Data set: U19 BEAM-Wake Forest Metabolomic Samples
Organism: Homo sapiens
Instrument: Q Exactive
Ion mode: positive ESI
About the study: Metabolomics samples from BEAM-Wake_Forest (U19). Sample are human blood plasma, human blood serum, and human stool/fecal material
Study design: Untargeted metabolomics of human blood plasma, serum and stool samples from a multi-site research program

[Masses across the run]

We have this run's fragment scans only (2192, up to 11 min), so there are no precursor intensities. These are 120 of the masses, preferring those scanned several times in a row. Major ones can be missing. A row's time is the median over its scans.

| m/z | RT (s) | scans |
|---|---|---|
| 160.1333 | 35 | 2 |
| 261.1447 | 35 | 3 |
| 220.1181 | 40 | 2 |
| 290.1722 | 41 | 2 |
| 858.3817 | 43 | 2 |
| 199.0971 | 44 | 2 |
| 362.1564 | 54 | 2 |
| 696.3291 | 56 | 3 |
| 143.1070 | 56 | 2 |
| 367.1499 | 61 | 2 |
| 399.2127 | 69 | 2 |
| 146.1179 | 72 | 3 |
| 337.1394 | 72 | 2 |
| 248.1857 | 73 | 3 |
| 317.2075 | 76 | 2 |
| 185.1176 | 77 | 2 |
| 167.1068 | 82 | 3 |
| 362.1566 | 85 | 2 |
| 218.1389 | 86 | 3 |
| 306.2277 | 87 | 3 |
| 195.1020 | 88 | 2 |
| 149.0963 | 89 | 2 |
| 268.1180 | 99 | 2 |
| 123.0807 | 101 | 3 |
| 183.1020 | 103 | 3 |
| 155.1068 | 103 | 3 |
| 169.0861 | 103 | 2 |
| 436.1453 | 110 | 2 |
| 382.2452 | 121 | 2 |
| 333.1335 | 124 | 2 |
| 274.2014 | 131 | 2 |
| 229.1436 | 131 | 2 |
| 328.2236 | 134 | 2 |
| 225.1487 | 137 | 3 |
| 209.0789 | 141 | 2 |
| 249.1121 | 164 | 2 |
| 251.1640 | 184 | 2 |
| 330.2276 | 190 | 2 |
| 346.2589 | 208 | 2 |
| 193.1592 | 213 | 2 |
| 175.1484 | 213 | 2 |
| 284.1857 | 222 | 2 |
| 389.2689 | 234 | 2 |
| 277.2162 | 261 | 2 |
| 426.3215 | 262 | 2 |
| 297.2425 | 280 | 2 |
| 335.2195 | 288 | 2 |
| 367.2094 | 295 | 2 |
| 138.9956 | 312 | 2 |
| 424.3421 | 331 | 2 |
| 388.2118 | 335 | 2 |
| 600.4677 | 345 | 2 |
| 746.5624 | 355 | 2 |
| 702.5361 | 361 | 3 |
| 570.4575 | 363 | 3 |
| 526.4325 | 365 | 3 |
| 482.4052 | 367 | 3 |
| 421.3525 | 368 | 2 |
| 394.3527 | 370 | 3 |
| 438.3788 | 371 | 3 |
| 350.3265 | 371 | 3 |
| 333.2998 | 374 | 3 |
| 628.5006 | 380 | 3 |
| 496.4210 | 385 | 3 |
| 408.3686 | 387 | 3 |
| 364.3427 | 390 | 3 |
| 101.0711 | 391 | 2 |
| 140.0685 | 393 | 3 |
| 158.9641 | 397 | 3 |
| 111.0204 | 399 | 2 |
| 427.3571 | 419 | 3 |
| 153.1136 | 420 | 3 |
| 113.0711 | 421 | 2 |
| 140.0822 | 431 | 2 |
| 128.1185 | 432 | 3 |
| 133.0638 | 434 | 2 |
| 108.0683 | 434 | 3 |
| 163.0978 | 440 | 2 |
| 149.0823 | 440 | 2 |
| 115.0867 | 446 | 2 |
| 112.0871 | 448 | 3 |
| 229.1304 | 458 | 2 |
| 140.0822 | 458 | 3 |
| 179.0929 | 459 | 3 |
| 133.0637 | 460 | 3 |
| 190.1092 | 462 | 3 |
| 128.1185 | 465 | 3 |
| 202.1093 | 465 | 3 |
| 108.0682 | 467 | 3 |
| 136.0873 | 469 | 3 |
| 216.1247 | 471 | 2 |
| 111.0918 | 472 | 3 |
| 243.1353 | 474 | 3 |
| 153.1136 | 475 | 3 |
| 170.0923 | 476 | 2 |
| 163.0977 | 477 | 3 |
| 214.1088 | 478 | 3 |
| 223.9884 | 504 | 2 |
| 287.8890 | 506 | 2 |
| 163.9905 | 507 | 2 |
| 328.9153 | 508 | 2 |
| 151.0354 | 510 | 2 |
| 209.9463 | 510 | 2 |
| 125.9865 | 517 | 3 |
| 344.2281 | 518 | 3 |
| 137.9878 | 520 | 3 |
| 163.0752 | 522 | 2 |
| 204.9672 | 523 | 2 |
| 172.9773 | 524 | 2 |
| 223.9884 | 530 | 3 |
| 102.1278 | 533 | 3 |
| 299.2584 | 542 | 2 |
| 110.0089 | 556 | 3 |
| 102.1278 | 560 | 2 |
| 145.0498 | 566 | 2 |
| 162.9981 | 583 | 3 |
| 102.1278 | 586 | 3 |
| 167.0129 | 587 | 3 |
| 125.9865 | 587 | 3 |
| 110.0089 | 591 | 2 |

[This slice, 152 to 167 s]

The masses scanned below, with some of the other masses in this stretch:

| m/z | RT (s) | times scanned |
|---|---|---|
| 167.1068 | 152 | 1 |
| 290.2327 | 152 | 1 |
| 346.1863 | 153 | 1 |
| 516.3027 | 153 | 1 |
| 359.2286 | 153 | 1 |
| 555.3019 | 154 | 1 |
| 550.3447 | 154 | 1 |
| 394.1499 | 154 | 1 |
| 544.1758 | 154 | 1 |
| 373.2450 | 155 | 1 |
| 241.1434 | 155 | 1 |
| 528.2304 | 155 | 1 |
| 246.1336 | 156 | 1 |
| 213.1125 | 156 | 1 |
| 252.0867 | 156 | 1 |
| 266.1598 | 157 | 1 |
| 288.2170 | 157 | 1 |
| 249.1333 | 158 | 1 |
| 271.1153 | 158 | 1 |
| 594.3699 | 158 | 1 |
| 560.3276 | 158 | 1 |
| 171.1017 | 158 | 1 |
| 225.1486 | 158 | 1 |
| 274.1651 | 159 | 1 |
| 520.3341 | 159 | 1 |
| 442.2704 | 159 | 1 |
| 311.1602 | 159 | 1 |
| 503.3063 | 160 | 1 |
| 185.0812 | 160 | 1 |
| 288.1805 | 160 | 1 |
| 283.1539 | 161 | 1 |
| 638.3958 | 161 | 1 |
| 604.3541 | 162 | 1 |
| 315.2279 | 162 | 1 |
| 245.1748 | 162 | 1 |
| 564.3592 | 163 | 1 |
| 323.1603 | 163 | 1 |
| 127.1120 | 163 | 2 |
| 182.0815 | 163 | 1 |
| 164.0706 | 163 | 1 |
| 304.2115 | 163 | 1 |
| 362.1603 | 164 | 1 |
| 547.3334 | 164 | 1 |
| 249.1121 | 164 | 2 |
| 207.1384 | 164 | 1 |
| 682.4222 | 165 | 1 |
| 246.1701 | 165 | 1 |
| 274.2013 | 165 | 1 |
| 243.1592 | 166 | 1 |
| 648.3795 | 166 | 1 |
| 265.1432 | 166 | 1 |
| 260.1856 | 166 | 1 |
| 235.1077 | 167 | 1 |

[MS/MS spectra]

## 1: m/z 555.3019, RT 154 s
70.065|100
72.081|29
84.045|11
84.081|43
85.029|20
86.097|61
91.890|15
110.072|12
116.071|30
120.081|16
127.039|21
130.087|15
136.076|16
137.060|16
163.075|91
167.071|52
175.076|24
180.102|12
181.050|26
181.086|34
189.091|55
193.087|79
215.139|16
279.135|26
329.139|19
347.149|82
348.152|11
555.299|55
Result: Formula candidates: C26H43N4O9+ 0.20. By mass alone: 167.071 C9H11O3+, 137.060 C8H9O2+, 136.076 C8H10NO+, 130.087 C6H12NO2+, 127.039 C6H7O3+, 120.081 C8H10N+, 116.071 C5H10NO2+, 110.072 C5H8N3+, 86.097 C5H12N+, 85.029 C4H5O2+, 84.081 C5H10N+, 84.045 C4H6NO+, 72.081 C4H10N+, 70.065 C4H8N+. Possible markers: 136.076 (tyrosine immonium), 120.081 (phenylalanine immonium), 86.097 (leucine or isoleucine immonium).

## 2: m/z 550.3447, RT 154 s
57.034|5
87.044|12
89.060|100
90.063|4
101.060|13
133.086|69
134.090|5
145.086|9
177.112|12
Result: Tentatively OCCOCCOCCOCC(COCCOCCO)(COCCOCCO)COCCOCCO or a related isomer (C23H48O13, [M+NH4]+).
Annotated peaks:
  57.034 C3H5O+
  87.044 C4H7O2+
  89.060 C4H9O2+
  101.060 C5H9O2+
  133.086 C6H13O3+
  145.086 C7H13O3+
  177.112 C8H17O4+

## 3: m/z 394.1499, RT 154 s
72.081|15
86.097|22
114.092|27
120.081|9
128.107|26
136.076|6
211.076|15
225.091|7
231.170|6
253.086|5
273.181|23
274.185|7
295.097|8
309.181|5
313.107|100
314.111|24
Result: Best ion formula, uncertain: C19H24NO8+.
Annotated peaks:
  211.076 C14H11O2+
  225.091 C15H13O2+
  253.086 C16H13O3+
  295.097 C18H15O4+
  313.107 C18H17O5+

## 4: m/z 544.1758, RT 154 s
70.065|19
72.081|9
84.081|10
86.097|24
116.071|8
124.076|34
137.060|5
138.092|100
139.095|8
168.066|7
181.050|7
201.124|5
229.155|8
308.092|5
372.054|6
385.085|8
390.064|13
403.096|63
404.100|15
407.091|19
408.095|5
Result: By mass alone: 168.066 C8H10NO3+, 138.092 C8H12NO+, 124.076 C7H10NO+, 116.071 C5H10NO2+, 86.097 C5H12N+, 84.081 C5H10N+, 72.081 C4H10N+, 70.065 C4H8N+. Possible markers: 70.065 (proline immonium).

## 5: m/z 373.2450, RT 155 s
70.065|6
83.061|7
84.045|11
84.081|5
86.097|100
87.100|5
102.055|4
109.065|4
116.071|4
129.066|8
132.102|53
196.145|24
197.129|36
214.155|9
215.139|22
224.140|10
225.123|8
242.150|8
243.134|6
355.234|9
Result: Tentatively Gln-Leu-Ile, CCC(C)C(NC(=O)C(CC(C)C)NC(=O)C(N)CCC(N)=O)C(=O)O or a related isomer (C17H32N4O5, [M+H]+). Likely class: Carboxylic acids and derivatives.
Annotated peaks:
  70.065 C4H8N+
  83.061 C4H7N2+
  84.045 C4H6NO+
  84.081 C5H10N+
  86.097 C5H12N+
  102.055 C4H8NO2+
  109.065 C7H9O+
  116.071 C5H10NO2+
  129.066 C5H9N2O2+
  132.102 C6H14NO2+
  196.145 C10H18N3O+
  197.129 C10H17N2O2+
  214.155 C10H20N3O2+
  215.139 C10H19N2O3+
  224.140 C11H18N3O2+
  225.123 C11H17N2O3+
  242.150 C11H20N3O3+
  243.134 C11H19N2O4+
  355.234 C17H31N4O4+ loss of H2O

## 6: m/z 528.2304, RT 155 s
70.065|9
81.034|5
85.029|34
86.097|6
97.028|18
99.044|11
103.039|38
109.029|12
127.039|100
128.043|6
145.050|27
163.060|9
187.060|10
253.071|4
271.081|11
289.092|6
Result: By mass alone: 163.060 C6H11O5+, 145.050 C6H9O4+, 127.039 C6H7O3+, 109.029 C6H5O2+, 103.039 C4H7O3+, 99.044 C5H7O2+, 97.028 C5H5O2+, 86.097 C5H12N+, 85.029 C4H5O2+, 70.065 C4H8N+.

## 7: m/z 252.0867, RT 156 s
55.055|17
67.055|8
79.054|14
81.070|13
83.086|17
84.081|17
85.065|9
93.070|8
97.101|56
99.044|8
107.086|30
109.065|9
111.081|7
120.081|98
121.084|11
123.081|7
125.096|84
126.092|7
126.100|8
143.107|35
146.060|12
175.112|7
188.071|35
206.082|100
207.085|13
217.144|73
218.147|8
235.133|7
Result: Tentatively n-carboxyacetyl-d-phenylalanine, O=C(O)CC(=O)NC(Cc1ccccc1)C(=O)O (C12H13NO5, [M+H]+). Likely class: Carboxylic acids and derivatives.
Candidates for C12H13NO5 [M+H]+, with the chance of each:
  n-carboxyacetyl-d-phenylalanine, O=C(O)CC(=O)NC(Cc1ccccc1)C(=O)O (0.54)
  other (0.46)
Annotated peaks:
  55.055 C4H7+
  67.055 C5H7+
  79.054 C6H7+
  81.070 C6H9+
  83.086 C6H11+
  84.081 C5H10N+
  85.065 C5H9O+
  93.070 C7H9+
  99.044 C5H7O2+
  107.086 C8H11+
  109.065 C7H9O+
  111.081 C7H11O+
  120.081 C8H10N+
  123.081 C8H11O+
  146.060 C9H8NO+
  188.071 C11H10NO2+ loss of CH2O2 + H2O
  206.082 C11H12NO3+ loss of CH2O2

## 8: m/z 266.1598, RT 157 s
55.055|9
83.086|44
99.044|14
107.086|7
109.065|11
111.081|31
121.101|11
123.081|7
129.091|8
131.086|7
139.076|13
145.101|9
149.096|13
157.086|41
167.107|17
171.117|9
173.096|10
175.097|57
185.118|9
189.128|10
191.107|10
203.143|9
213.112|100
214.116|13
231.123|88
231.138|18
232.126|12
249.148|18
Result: Tentatively the lipid MG 8:1;O2 (C11H20O6, [M+NH4]+).
Annotated peaks:
  55.055 C4H7+
  83.086 C6H11+
  99.044 C5H7O2+
  107.086 C8H11+
  109.065 C7H9O+
  111.081 C7H11O+
  121.101 C9H13+
  123.081 C8H11O+
  129.091 C7H13O2+
  131.086 C10H11+
  139.076 C8H11O2+
  149.096 C10H13O+
  157.086 C8H13O3+
  167.107 C10H15O2+
  175.097 C8H15O4+ loss of C3H9NO2
  185.118 C10H17O3+
  213.112 C11H17O4+ loss of 2 H2O + NH3
  231.123 C11H19O5+ loss of H2O + NH3

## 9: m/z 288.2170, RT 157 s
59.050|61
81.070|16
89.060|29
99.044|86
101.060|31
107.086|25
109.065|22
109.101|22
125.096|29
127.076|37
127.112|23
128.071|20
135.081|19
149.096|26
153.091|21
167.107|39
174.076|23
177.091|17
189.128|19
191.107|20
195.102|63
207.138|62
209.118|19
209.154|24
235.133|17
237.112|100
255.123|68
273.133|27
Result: Best ion formula, uncertain: C15H30NO4+. A better scan would help confirm this.
Annotated peaks:
  59.050 C3H7O+
  81.070 C6H9+
  99.044 C5H7O2+
  101.060 C5H9O2+
  107.086 C8H11+
  109.065 C7H9O+
  109.101 C8H13+
  125.096 C8H13O+
  127.076 C7H11O2+
  127.112 C8H15O+
  135.081 C9H11O+
  149.096 C10H13O+
  153.091 C9H13O2+
  174.076 C7H12NO4+
  189.128 C13H17O+
  207.138 C13H19O2+
  209.154 C13H21O2+

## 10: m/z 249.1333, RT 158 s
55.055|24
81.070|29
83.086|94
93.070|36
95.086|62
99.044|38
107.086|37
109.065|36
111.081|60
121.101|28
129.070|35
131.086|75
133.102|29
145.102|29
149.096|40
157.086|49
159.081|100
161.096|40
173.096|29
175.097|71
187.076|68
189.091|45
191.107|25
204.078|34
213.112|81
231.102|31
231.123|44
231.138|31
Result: Appears at about the same time as scan 8, and together they fit one molecule, C11H20O6, as [M+NH4]+ there and [M+H]+ here. Tentatively the lipid MG 8:1;O2 (C11H20O6, [M+H]+).
Annotated peaks:
  55.055 C4H7+
  81.070 C6H9+
  83.086 C6H11+
  93.070 C7H9+
  95.086 C7H11+
  99.044 C5H7O2+
  107.086 C8H11+
  109.065 C7H9O+
  111.081 C7H11O+
  121.101 C9H13+
  129.070 C10H9+
  131.086 C10H11+
  133.102 C10H13+
  149.096 C10H13O+
  157.086 C8H13O3+ loss of C3H8O3
  159.081 C11H11O+
  175.097 C8H15O4+ loss of C3H6O2
  213.112 C11H17O4+ loss of 2 H2O
  231.123 C11H19O5+ loss of H2O

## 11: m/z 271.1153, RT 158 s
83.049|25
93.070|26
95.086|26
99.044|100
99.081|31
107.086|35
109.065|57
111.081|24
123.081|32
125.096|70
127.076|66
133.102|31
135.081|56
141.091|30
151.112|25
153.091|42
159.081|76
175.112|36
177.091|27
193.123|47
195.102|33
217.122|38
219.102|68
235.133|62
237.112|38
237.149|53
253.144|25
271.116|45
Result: Comes out with scan 8, and together they fit one molecule, C11H20O6, as [M+NH4]+ there and [M+Na]+ here. That would make the ion C11H20NaO6+.
Annotated peaks:
  83.049 C5H7O+
  93.070 C7H9+
  95.086 C7H11+
  99.044 C5H7O2+
  99.081 C6H11O+
  107.086 C8H11+
  109.065 C7H9O+
  111.081 C7H11O+
  123.081 C8H11O+
  125.096 C8H13O+
  127.076 C7H11O2+
  133.102 C10H13+
  135.081 C9H11O+
  141.091 C8H13O2+
  151.112 C10H15O+
  153.091 C9H13O2+
  177.091 C11H13O2+
  195.102 C11H15O3+
  271.116 C11H20NaO6+ (precursor)

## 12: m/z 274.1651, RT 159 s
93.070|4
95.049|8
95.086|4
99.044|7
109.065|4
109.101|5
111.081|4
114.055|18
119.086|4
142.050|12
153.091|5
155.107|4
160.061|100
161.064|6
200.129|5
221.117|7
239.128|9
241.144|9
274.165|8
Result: C13H24NO5+; most likely C13H23NO5 as [M+H]+. No structure assigned. Likely class: Carboxylic acids and derivatives.
Annotated peaks:
  93.070 C7H9+
  95.049 C6H7O+
  95.086 C7H11+
  99.044 C5H7O2+
  109.065 C7H9O+
  109.101 C8H13+
  111.081 C7H11O+
  114.055 C5H8NO2+
  119.086 C9H11+
  142.050 C6H8NO3+
  153.091 C9H13O2+
  155.107 C9H15O2+
  160.061 C6H10NO4+
  200.129 C10H18NO3+ loss of C3H6O2
  221.117 C13H17O3+ loss of 2 H2O + NH3
  239.128 C13H19O4+ loss of H2O + NH3
  274.165 C13H24NO5+ (precursor)

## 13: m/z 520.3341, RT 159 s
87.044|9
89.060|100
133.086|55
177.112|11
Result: undecaethylene glycol, C22H46O12, [M+NH4]+, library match (level 2). SMILES OCCOCCOCCOCCOCCOCCOCCOCCOCCOCCOCCO Stereochemistry is not determined. Belongs to Organic oxygen compounds > Organooxygen compounds.
Annotated peaks:
  87.044 C4H7O2+
  89.060 C4H9O2+ (piece *CCOCCO)
  133.086 C6H13O3+ (piece *CCOCCOCCO)
  177.112 C8H17O4+ (piece *CCOCCOCCOCCO)

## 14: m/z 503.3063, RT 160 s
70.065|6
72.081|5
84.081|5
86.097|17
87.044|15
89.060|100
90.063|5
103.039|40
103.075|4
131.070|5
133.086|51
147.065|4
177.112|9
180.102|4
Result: Comes out with scan 13, and together they fit one molecule, C22H46O12, as [M+NH4]+ there and [M+H]+ here. Without that clue: By mass alone: 133.086 C6H13O3+, 103.039 C4H7O3+, 89.060 C4H9O2+, 87.044 C4H7O2+, 86.097 C5H12N+, 70.065 C4H8N+. Possible markers: 133.086 (polyethylene glycol unit), 89.060 (polyethylene glycol unit), 86.097 (leucine or isoleucine immonium).

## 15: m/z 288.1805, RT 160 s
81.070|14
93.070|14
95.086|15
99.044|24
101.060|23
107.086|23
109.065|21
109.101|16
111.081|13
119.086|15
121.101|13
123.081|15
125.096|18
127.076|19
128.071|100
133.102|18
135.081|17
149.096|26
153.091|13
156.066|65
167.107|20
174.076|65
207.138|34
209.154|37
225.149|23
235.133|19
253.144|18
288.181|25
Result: The ion is C14H26NO5+.
Annotated peaks:
  81.070 C6H9+
  93.070 C7H9+
  95.086 C7H11+
  99.044 C5H7O2+
  101.060 C5H9O2+
  107.086 C8H11+
  109.065 C7H9O+
  109.101 C8H13+
  111.081 C7H11O+
  119.086 C9H11+
  121.101 C9H13+
  123.081 C8H11O+
  125.096 C8H13O+
  127.076 C7H11O2+
  133.102 C10H13+
  135.081 C9H11O+
  149.096 C10H13O+
  153.091 C9H13O2+
  156.066 C7H10NO3+
  167.107 C10H15O2+
  174.076 C7H12NO4+
  207.138 C13H19O2+
  209.154 C13H21O2+ loss of CH5NO3
  225.149 C13H21O3+ loss of CH5NO2
  235.133 C14H19O3+ loss of 2 H2O + NH3
  253.144 C14H21O4+ loss of H2O + NH3
  288.181 C14H26NO5+ (precursor)

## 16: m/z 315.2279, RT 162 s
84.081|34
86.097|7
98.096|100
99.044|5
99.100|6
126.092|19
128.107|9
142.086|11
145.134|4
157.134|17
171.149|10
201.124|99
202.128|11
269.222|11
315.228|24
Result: Best ion formula, uncertain: C16H31N2O4+.
Annotated peaks:
  84.081 C5H10N+
  86.097 C5H12N+
  98.096 C6H12N+
  99.044 C5H7O2+
  126.092 C7H12NO+
  128.107 C7H14NO+
  142.086 C7H12NO2+
  145.134 C7H17N2O+
  157.134 C8H17N2O+
  171.149 C9H19N2O+
  201.124 C9H17N2O3+
  269.222 C15H29N2O2+ loss of CH2O2
  315.228 C16H31N2O4+ (precursor)

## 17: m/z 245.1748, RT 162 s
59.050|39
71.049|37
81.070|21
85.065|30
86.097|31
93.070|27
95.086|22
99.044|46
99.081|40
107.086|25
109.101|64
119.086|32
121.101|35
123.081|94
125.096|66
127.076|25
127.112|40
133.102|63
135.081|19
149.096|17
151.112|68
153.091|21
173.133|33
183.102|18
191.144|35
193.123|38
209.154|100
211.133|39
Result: Precursor loses 2 H2O to 209.154, 3 H2O to 191.144. By mass alone: 127.112 C8H15O+, 127.076 C7H11O2+, 125.096 C8H13O+, 109.101 C8H13+, 99.081 C6H11O+, 99.044 C5H7O2+, 95.086 C7H11+, 86.097 C5H12N+, 85.065 C5H9O+, 81.070 C6H9+, 71.049 C4H7O+, 59.050 C3H7O+. Possible markers: 86.097 (leucine or isoleucine immonium).

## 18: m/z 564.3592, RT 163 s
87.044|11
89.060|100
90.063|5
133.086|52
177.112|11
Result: [M+NH4]+ of dodecaethylene glycol (C24H50O13); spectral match. OCCOCCOCCOCCOCCOCCOCCOCCOCCOCCOCCOCCO A positional isomer or stereoisomer could give the same spectrum. Compound class: Organooxygen compounds.
Annotated peaks:
  87.044 C4H7O2+
  89.060 C4H9O2+ (piece *CCOCCO)
  133.086 C6H13O3+ (piece *CCOCCOCCO)
  177.112 C8H17O4+ (piece *CCOCCOCCOCCO)

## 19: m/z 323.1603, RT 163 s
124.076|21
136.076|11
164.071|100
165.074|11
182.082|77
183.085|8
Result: Best ion formula, uncertain: C16H23N2O5+.
Annotated peaks:
  124.076 C7H10NO+
  136.076 C8H10NO+
  164.071 C9H10NO2+
  182.082 C9H12NO3+

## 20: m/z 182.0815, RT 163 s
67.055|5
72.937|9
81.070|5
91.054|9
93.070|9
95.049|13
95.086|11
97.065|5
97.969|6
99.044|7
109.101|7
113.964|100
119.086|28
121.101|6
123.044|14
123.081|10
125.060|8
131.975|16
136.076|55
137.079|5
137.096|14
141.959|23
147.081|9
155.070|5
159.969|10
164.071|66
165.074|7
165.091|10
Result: C9H12NO3+; most likely C9H11NO3 as [M+H]+. No structure assigned.

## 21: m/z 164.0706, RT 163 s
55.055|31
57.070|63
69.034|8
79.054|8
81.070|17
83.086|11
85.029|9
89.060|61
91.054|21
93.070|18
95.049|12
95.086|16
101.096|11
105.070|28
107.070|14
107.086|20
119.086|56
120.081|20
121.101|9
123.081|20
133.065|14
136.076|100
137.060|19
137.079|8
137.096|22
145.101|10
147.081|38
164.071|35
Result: Comes out with scan 20, and together they fit one molecule, C9H11NO3, as [M+H]+ there and [M+H-H2O]+ here. The ion is then C9H10NO2+.

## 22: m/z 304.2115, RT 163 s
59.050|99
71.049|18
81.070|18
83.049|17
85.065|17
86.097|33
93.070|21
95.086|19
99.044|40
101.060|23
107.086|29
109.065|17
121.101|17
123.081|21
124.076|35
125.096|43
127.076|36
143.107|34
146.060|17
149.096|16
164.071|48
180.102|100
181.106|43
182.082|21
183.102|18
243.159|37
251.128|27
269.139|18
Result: Best ion formula, uncertain: C15H30NO5+. Likely class: Fatty Acyls. A better scan would help confirm this.
Annotated peaks:
  59.050 C3H7O+
  71.049 C4H7O+
  81.070 C6H9+
  83.049 C5H7O+
  85.065 C5H9O+
  86.097 C5H12N+
  93.070 C7H9+
  95.086 C7H11+
  99.044 C5H7O2+
  101.060 C5H9O2+
  107.086 C8H11+
  109.065 C7H9O+
  121.101 C9H13+
  123.081 C8H11O+
  124.076 C7H10NO+
  125.096 C8H13O+
  127.076 C7H11O2+
  143.107 C8H15O2+
  146.060 C9H8NO+
  149.096 C10H13O+
  164.071 C9H10NO2+
  243.159 C13H23O4+ loss of C2H7NO

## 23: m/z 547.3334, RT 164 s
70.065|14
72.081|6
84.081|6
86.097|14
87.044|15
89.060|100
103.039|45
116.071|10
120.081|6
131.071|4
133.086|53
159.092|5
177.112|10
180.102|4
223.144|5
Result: Comes out with scan 18, and together they fit one molecule, C24H50O13, as [M+NH4]+ there and [M+H]+ here. Going by this scan only: Formula candidates: C25H47N4O9+ 0.09. By mass alone: 133.086 C6H13O3+, 120.081 C8H10N+, 116.071 C5H10NO2+, 103.039 C4H7O3+, 89.060 C4H9O2+, 87.044 C4H7O2+, 86.097 C5H12N+, 84.081 C5H10N+, 72.081 C4H10N+, 70.065 C4H8N+. Possible markers: 133.086 (polyethylene glycol unit), 89.060 (polyethylene glycol unit).

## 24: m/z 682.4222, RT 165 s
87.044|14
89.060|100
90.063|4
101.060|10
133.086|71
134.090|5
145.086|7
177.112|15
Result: C29H64NO16+; most likely C29H60O16 as [M+NH4]+. No structure assigned.
Candidates for C29H60O16 [M+NH4]+, with the chance of each:
  OCCOCCOCCOCCOCCOCCOCCOCC(O)COCCOCCOCCOCCOCCOCCO (in silico) (0.09)
  COC(O)COCCOCCOCCOCCOCCOCCOCCOCCOCCOCCOCCOCCOCCO (0.05)
  OCCOCCOCCOCCOCCOCCOCC(O)CC(O)COCCOCCOCCOCCOCCOCCO (in silico) (0.03)
  other (0.83)
Annotated peaks:
  87.044 C4H7O2+
  89.060 C4H9O2+
  101.060 C5H9O2+
  133.086 C6H13O3+
  145.086 C7H13O3+
  177.112 C8H17O4+

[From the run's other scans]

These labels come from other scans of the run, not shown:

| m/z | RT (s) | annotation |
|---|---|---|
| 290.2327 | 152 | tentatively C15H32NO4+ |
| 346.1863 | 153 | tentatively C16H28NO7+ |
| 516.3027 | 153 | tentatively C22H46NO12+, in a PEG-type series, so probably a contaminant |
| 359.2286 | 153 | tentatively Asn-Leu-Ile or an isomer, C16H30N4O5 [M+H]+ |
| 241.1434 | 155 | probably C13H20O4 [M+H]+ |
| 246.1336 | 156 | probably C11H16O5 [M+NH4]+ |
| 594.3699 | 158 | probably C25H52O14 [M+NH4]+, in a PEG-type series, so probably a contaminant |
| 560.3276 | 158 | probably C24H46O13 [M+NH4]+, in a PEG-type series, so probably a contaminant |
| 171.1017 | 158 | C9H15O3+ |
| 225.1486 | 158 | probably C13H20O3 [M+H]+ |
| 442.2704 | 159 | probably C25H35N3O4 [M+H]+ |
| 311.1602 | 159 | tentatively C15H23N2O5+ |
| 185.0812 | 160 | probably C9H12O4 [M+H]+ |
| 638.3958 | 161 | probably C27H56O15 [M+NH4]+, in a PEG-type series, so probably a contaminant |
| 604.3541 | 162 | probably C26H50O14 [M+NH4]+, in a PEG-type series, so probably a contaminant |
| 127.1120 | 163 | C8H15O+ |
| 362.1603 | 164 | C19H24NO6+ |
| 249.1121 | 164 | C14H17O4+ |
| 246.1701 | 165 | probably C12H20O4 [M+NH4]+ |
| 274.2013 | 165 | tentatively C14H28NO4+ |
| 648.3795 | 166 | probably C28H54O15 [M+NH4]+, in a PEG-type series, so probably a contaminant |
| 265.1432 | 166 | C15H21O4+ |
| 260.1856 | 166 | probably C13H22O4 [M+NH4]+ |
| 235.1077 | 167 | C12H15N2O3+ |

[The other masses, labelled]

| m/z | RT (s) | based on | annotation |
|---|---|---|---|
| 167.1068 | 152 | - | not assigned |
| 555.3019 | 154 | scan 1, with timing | probably [M+Na]+ of the molecule that gives 550.3447 (tentatively OCCOCCOCCOCC(COCCOCCO)(COCCOCCO)COCCOCCO or an isomer), usually a lab contaminant |
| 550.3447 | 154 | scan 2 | tentatively OCCOCCOCCOCC(COCCOCCO)(COCCOCCO)COCCOCCO or an isomer, C23H48O13 [M+NH4]+, usually a lab contaminant |
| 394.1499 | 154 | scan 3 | tentatively C19H24NO8+ |
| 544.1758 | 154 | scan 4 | not assigned |
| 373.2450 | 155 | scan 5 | tentatively Gln-Leu-Ile or an isomer, C17H32N4O5 [M+H]+ |
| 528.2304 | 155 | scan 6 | not assigned |
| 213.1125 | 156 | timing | probably [M+H-2H2O]+ of the molecule that gives 249.1333 (tentatively MG 8:1;O2) |
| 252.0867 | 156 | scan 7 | tentatively n-carboxyacetyl-d-phenylalanine, C12H13NO5 [M+H]+ |
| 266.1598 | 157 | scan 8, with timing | probably [M+NH4]+ of the molecule that gives 249.1333 (tentatively MG 8:1;O2) |
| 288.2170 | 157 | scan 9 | tentatively C15H30NO4+ |
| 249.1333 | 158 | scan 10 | tentatively MG 8:1;O2, C11H20O6 [M+H]+ |
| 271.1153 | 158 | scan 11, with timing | probably [M+Na]+ of the molecule that gives 249.1333 (tentatively MG 8:1;O2) |
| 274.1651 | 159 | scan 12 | probably C13H23NO5 [M+H]+ |
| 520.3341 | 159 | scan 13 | putatively undecaethylene glycol, C22H46O12 [M+NH4]+, usually a lab contaminant |
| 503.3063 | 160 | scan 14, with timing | probably [M+H]+ of the molecule that gives 520.3341 (putatively undecaethylene glycol), usually a lab contaminant |
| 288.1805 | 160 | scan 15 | C14H26NO5+ |
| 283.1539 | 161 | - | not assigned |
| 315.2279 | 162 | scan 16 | tentatively C16H31N2O4+ |
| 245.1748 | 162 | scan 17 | not assigned |
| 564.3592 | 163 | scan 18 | putatively dodecaethylene glycol, C24H50O13 [M+NH4]+, usually a lab contaminant |
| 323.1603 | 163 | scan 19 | tentatively C16H23N2O5+ |
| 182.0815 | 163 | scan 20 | probably C9H11NO3 [M+H]+ |
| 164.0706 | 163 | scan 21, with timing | probably [M+H-H2O]+ of the molecule that gives 182.0815 (C9H11NO3) |
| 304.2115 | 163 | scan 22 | tentatively C15H30NO5+ |
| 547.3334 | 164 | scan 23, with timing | probably [M+H]+ of the molecule that gives 564.3592 (putatively dodecaethylene glycol), usually a lab contaminant |
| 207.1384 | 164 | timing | probably [M+H-2H2O]+ of the molecule that gives 260.1856 (C13H22O4) |
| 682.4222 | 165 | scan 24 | probably C29H60O16 [M+NH4]+, in a PEG-type series, so probably a contaminant |
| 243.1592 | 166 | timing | probably [M+H]+ of the molecule that gives 260.1856 (C13H22O4) |

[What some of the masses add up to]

- At 154 s, 2 masses probably come from one molecule, tentatively OCCOCCOCCOCC(COCCOCCO)(COCCOCCO)COCCOCCO or an isomer (C23H48O13), usually a lab contaminant: 550.3447 [M+NH4]+ and 555.3019 [M+Na]+.
- At 158 s, 4 masses probably come from one molecule, tentatively MG 8:1;O2 (C11H20O6): 249.1333 [M+H]+, 271.1153 [M+Na]+, 266.1598 [M+NH4]+ and 213.1125 [M+H-2H2O]+.
- At 159 s, 2 masses probably come from one molecule, putatively undecaethylene glycol (C22H46O12), usually a lab contaminant: 520.3341 [M+NH4]+ and 503.3063 [M+H]+.
- At 163 s, 2 masses probably come from one molecule, putatively dodecaethylene glycol (C24H50O13), usually a lab contaminant: 564.3592 [M+NH4]+ and 547.3334 [M+H]+.
- At 163 s, 2 masses probably come from one molecule, C9H11NO3: 182.0815 [M+H]+ and 164.0706 [M+H-H2O]+.
- At 166 s, 3 masses probably come from one molecule, C13H22O4: 260.1856 [M+NH4]+, 243.1592 [M+H]+ and 207.1384 [M+H-2H2O]+.